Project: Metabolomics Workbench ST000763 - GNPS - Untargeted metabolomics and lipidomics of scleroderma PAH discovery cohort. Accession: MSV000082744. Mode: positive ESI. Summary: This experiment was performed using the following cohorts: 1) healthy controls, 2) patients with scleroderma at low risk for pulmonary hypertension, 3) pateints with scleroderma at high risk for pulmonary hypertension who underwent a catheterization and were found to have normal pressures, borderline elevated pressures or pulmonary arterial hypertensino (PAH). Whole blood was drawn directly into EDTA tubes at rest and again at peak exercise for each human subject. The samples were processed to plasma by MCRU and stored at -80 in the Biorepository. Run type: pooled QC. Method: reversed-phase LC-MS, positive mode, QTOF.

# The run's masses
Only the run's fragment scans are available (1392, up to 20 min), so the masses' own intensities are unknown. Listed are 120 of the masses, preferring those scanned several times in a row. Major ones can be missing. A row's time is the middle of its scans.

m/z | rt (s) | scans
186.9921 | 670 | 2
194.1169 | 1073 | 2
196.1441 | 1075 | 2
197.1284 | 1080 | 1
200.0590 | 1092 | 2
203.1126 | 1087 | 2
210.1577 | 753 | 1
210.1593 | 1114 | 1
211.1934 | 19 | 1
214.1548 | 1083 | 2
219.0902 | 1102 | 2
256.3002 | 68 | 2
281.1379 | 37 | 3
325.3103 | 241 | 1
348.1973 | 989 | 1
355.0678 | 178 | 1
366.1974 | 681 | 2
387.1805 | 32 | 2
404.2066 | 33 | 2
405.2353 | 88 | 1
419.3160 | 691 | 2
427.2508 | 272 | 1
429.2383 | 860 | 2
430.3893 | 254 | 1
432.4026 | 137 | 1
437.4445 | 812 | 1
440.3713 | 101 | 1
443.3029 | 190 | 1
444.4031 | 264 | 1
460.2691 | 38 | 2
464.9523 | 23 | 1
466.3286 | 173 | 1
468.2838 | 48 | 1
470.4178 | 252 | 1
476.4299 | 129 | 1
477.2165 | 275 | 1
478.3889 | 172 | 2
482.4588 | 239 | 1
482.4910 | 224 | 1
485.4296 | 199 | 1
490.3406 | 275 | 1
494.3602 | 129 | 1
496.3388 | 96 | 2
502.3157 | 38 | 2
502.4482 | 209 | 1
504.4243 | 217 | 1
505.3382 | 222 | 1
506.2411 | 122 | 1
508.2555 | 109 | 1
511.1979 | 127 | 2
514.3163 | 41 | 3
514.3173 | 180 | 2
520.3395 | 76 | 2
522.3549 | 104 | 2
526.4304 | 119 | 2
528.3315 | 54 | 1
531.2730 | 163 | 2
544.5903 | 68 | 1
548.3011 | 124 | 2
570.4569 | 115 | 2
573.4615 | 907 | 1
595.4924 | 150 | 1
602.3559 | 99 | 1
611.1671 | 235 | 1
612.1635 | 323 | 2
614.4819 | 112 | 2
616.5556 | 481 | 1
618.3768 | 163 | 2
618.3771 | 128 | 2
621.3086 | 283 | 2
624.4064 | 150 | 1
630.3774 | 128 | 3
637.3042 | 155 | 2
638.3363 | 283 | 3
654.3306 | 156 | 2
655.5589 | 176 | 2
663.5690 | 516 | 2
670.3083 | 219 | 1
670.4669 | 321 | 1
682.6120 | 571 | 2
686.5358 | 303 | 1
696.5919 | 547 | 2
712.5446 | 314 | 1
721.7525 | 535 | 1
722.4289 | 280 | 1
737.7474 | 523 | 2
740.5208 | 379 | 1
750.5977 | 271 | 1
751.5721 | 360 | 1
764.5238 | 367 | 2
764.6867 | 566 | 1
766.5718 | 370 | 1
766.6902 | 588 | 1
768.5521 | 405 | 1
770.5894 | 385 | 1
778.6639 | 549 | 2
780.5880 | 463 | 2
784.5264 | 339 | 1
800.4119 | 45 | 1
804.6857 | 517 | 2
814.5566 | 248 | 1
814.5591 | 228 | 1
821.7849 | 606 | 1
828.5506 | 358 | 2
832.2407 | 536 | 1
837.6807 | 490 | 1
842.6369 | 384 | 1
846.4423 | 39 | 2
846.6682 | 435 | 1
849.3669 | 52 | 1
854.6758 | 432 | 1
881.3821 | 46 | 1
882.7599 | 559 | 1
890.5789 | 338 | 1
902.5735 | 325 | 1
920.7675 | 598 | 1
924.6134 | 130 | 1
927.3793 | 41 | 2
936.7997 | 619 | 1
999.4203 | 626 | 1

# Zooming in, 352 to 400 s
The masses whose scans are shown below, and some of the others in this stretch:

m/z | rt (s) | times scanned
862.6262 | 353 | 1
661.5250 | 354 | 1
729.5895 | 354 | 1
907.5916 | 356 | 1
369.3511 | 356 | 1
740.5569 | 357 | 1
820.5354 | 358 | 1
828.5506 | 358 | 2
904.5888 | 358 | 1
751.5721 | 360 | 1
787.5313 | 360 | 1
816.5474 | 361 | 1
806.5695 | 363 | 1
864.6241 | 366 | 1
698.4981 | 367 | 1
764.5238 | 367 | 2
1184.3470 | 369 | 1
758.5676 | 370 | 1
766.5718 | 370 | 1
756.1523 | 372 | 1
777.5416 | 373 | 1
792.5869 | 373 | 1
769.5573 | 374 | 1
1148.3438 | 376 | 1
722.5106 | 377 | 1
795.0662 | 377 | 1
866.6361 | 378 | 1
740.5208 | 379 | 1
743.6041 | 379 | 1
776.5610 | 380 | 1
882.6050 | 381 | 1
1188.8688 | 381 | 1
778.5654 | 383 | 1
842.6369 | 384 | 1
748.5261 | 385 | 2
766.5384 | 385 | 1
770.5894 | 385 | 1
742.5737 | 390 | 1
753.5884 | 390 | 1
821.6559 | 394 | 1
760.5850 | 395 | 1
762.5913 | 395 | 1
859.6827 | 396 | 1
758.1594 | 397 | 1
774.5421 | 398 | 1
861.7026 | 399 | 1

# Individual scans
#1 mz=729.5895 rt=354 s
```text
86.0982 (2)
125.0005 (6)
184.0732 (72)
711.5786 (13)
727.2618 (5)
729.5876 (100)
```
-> SM 36:2;O2, C41H81N2O6P, [M+H]+; sphingomyelin by its class-specific fragments.
Peaks: 729.5876 precursor; 711.5786 C41H80N2O5P+ (loss of H2O); 184.0732 C5H15NO4P+; 125.0005 C2H6O4P+

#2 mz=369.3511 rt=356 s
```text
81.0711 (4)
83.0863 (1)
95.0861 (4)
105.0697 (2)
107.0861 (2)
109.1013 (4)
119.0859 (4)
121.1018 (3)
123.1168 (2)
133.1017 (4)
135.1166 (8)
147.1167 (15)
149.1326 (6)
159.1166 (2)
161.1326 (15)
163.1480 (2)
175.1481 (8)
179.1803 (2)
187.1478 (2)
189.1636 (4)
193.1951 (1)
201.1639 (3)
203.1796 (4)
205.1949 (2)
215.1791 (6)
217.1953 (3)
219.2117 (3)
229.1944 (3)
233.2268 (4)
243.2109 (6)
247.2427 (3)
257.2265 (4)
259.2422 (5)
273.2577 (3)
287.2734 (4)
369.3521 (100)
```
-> Ion formula C27H45+; adduct and structure open. Likely class: Steroids and steroid derivatives.
Peaks: 369.3521 precursor; 287.2734 C21H35+ (loss of C6H10); 273.2577 C20H33+ (loss of C7H12); 259.2422 C19H31+; 257.2265 C19H29+; 247.2427 C18H31+; 243.2109 C18H27+; 233.2268 C17H29+; 229.1944 C17H25+; 219.2117 C16H27+; 217.1953 C16H25+; 215.1791 C16H23+; 205.1949 C15H25+; 203.1796 C15H23+; 201.1639 C15H21+; 193.1951 C14H25+; 189.1636 C14H21+; 187.1478 C14H19+; 179.1803 C13H23+; 175.1481 C13H19+; 163.1480 C12H19+; 161.1326 C12H17+; 159.1166 C12H15+; 149.1326 C11H17+; 147.1167 C11H15+; 135.1166 C10H15+; 133.1017 C10H13+; 123.1168 C9H15+; 121.1018 C9H13+; 119.0859 C9H11+; 109.1013 C8H13+; 107.0861 C8H11+; 105.0697 C8H9+; 95.0861 C7H11+; 83.0863 C6H11+

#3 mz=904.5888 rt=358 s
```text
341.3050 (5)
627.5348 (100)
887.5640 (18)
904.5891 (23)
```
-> Likely formula C47H83O13P ([M+NH4]+, ion C47H87NO13P+). Likely class: Glycerophospholipids.
Peaks: 904.5891 precursor; 887.5640 C47H84O13P+ (loss of NH3); 627.5348 C41H71O4+; 341.3050 C21H41O3+

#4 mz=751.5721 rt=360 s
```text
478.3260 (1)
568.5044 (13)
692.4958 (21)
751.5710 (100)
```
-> Lipid SM 36:2;O2 (C41H81N2O6P, [M+Na]+); chains and positions are not fixed.
Peaks: 751.5710 precursor; 692.4958 C38H72NNaO6P+ (loss of C3H9N); 568.5044 C36H67NNaO2+

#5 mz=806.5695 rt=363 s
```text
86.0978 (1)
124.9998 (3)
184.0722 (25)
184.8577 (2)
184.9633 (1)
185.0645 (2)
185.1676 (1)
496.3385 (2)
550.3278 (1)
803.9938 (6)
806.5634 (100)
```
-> [M+H]+ of PC 38:6, C46H80NO8P (rule-based lipid annotation).
Peaks: 806.5634 precursor; 496.3385 C24H51NO7P+; 124.9998 C2H6O4P+

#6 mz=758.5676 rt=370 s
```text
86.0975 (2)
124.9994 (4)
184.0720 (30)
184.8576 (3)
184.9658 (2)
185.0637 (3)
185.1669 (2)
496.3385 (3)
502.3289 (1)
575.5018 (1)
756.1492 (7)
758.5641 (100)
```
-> Lipid: PC 34:2 (C42H80NO8P, [M+H]+).
Peaks: 758.5641 precursor; 496.3385 C24H51NO7P+; 124.9994 C2H6O4P+

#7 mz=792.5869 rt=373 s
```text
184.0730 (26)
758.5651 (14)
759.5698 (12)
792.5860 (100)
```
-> ether phosphatidylcholine; PC O-38:6; C46H82NO7P; [M+H]+.
Peaks: 792.5860 precursor; 758.5651 C46H79O6P+•; 184.0730 C5H15NO4P+

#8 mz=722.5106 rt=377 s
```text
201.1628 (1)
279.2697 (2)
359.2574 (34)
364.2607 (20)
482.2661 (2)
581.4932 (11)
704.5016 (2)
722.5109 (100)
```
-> Likely formula C41H72NO7P ([M+H]+, ion C41H73NO7P+). Likely class: Glycerophospholipids.
Peaks: 722.5109 precursor; 704.5016 C41H71NO6P+ (loss of H2O); 581.4932 C39H65O3+; 482.2661 C25H41NO6P+; 364.2607 C18H39NO4P+; 359.2574 C23H35O3+; 279.2697 C19H35O+

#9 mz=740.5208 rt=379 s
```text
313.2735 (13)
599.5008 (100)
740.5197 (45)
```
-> Ion formula C41H75NO8P+; adduct and structure open. Likely class: Glycerophospholipids.
Peaks: 740.5197 precursor; 599.5008 C39H67O4+; 313.2735 C19H37O3+

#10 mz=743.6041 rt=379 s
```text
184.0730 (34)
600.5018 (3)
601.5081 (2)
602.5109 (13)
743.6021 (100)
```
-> Level 3: SM 37:2;O2 | C42H83N2O6P | [M+H]+.
Peaks: 743.6021 precursor; 184.0730 C5H15NO4P+

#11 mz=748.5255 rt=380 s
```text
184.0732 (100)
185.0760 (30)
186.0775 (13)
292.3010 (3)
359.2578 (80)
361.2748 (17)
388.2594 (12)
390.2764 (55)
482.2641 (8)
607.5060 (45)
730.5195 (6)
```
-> Ion formula C43H75NO7P+; adduct and structure open. Likely class: Glycerophospholipids.
Peaks: 730.5195 C43H73NO6P+ (loss of H2O); 482.2641 C25H41NO6P+; 390.2764 C20H41NO4P+; 388.2594 C20H39NO4P+; 361.2748 C23H37O3+; 359.2578 C23H35O3+; 184.0732 C5H15NO4P+

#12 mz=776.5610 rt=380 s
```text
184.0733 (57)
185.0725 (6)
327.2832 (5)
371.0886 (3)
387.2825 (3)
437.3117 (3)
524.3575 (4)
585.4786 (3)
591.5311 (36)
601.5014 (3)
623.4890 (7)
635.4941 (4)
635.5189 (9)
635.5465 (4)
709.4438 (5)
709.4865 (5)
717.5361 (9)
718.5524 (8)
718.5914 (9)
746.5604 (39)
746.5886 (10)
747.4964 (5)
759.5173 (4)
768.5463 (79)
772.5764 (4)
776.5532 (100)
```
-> Precursor ion composition C45H79NO7P+; no structure assigned.
Peaks: 776.5532 precursor; 718.5524 C43H77NO5P+ (loss of C2H2O2); 184.0733 C5H15NO4P+

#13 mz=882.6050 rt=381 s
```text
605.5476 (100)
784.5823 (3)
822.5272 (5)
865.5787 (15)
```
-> phosphatidylinositol; PI 36:1; C45H85O13P; [M+NH4]+. Only the total of carbons and double bonds is known.
Peaks: 865.5787 C45H86O13P+ (loss of NH3); 605.5476 C39H73O4+

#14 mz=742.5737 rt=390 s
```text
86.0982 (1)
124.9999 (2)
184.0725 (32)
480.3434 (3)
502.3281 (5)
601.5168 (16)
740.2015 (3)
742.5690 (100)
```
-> Lipid: PC O-34:3 (C42H80NO7P, [M+H]+).
Peaks: 742.5690 precursor; 601.5168 C39H69O4+; 502.3281 C26H49NO6P+; 480.3434 C24H51NO6P+; 184.0725 C5H15NO4P+; 124.9999 C2H6O4P+

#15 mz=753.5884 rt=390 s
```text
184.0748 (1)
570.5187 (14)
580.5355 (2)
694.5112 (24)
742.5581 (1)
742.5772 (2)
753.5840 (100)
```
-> Lipid SM 36:1;O2 (C41H83N2O6P, [M+Na]+); chains and positions are not fixed.
Peaks: 753.5840 precursor; 694.5112 C38H74NNaO6P+ (loss of C3H9N)

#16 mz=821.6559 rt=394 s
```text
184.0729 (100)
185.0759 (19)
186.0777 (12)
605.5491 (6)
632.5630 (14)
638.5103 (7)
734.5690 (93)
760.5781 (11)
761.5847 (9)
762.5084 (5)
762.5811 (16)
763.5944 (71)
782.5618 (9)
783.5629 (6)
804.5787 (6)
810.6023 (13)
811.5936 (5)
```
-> A weak lead: SM 43:5;O2, C48H89N2O6P, [M+H]+. A better scan would help confirm this.
Peaks: 762.5811 C45H81NO6P+ (loss of C3H9N); 761.5847 C46H82O6P+ (loss of C2H8N2); 760.5781 C46H81O6P+•; 734.5690 C43H79N2O5P+•; 184.0729 C5H15NO4P+

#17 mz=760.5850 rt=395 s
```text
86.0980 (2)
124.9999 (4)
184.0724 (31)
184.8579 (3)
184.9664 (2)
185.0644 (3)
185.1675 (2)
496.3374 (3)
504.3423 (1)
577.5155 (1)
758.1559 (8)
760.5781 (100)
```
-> [M+H]+ of PC 34:1, C42H82NO8P (rule-based lipid annotation).
Peaks: 760.5781 precursor; 496.3374 C24H51NO7P+; 184.0724 C5H15NO4P+; 124.9999 C2H6O4P+

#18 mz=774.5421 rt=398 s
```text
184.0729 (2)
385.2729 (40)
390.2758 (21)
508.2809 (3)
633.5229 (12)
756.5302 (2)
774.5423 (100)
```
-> Likely formula C45H76NO7P ([M+H]+, ion C45H77NO7P+). Likely class: Glycerophospholipids.
Peaks: 774.5423 precursor; 756.5302 C45H75NO6P+ (loss of H2O); 508.2809 C27H43NO6P+; 390.2758 C20H41NO4P+; 184.0729 C5H15NO4P+

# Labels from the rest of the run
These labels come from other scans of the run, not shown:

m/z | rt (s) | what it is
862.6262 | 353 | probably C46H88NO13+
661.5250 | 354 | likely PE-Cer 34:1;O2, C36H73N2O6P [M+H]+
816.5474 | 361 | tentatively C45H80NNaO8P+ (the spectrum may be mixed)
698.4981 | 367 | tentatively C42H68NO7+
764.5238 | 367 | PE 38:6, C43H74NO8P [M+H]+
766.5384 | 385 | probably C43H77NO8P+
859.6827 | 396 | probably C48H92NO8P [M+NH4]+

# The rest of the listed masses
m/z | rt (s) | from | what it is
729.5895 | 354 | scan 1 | SM 36:2;O2, C41H81N2O6P [M+H]+
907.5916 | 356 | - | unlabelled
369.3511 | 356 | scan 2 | C27H45+
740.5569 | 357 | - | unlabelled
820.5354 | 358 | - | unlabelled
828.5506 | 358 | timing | probably [M+Na]+ of the molecule that gives 806.5695 (PC 38:6)
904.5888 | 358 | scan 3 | probably C47H83O13P [M+NH4]+
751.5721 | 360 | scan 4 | SM 36:2;O2, C41H81N2O6P [M+Na]+
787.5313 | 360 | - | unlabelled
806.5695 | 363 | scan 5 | PC 38:6, C46H80NO8P [M+H]+
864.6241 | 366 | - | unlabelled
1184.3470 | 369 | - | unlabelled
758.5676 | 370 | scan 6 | PC 34:2, C42H80NO8P [M+H]+
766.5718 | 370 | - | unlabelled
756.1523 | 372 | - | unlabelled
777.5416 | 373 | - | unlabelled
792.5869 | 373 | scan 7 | PC O-38:6, C46H82NO7P [M+H]+
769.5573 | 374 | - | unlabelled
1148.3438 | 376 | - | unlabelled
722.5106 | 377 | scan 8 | probably C41H72NO7P [M+H]+
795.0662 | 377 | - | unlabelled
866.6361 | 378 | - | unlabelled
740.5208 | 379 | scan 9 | C41H75NO8P+
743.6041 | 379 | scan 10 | SM 37:2;O2, C42H83N2O6P [M+H]+
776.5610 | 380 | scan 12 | C45H79NO7P+
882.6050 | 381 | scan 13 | PI 36:1, C45H85O13P [M+NH4]+
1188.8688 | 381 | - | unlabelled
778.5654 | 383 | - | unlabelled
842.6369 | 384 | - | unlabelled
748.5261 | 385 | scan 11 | C43H75NO7P+
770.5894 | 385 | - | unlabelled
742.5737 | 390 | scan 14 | PC O-34:3, C42H80NO7P [M+H]+
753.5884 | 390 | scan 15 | SM 36:1;O2, C41H83N2O6P [M+Na]+
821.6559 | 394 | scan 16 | tentatively SM 43:5;O2, C48H89N2O6P [M+H]+
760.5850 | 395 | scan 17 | PC 34:1, C42H82NO8P [M+H]+
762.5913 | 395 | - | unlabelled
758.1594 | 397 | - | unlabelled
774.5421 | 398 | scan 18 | probably C45H76NO7P [M+H]+
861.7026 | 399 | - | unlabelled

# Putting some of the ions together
- At 363 s, 2 masses probably come from one molecule, PC 38:6 (C46H80NO8P): 806.5695 [M+H]+ and 828.5506 [M+Na]+.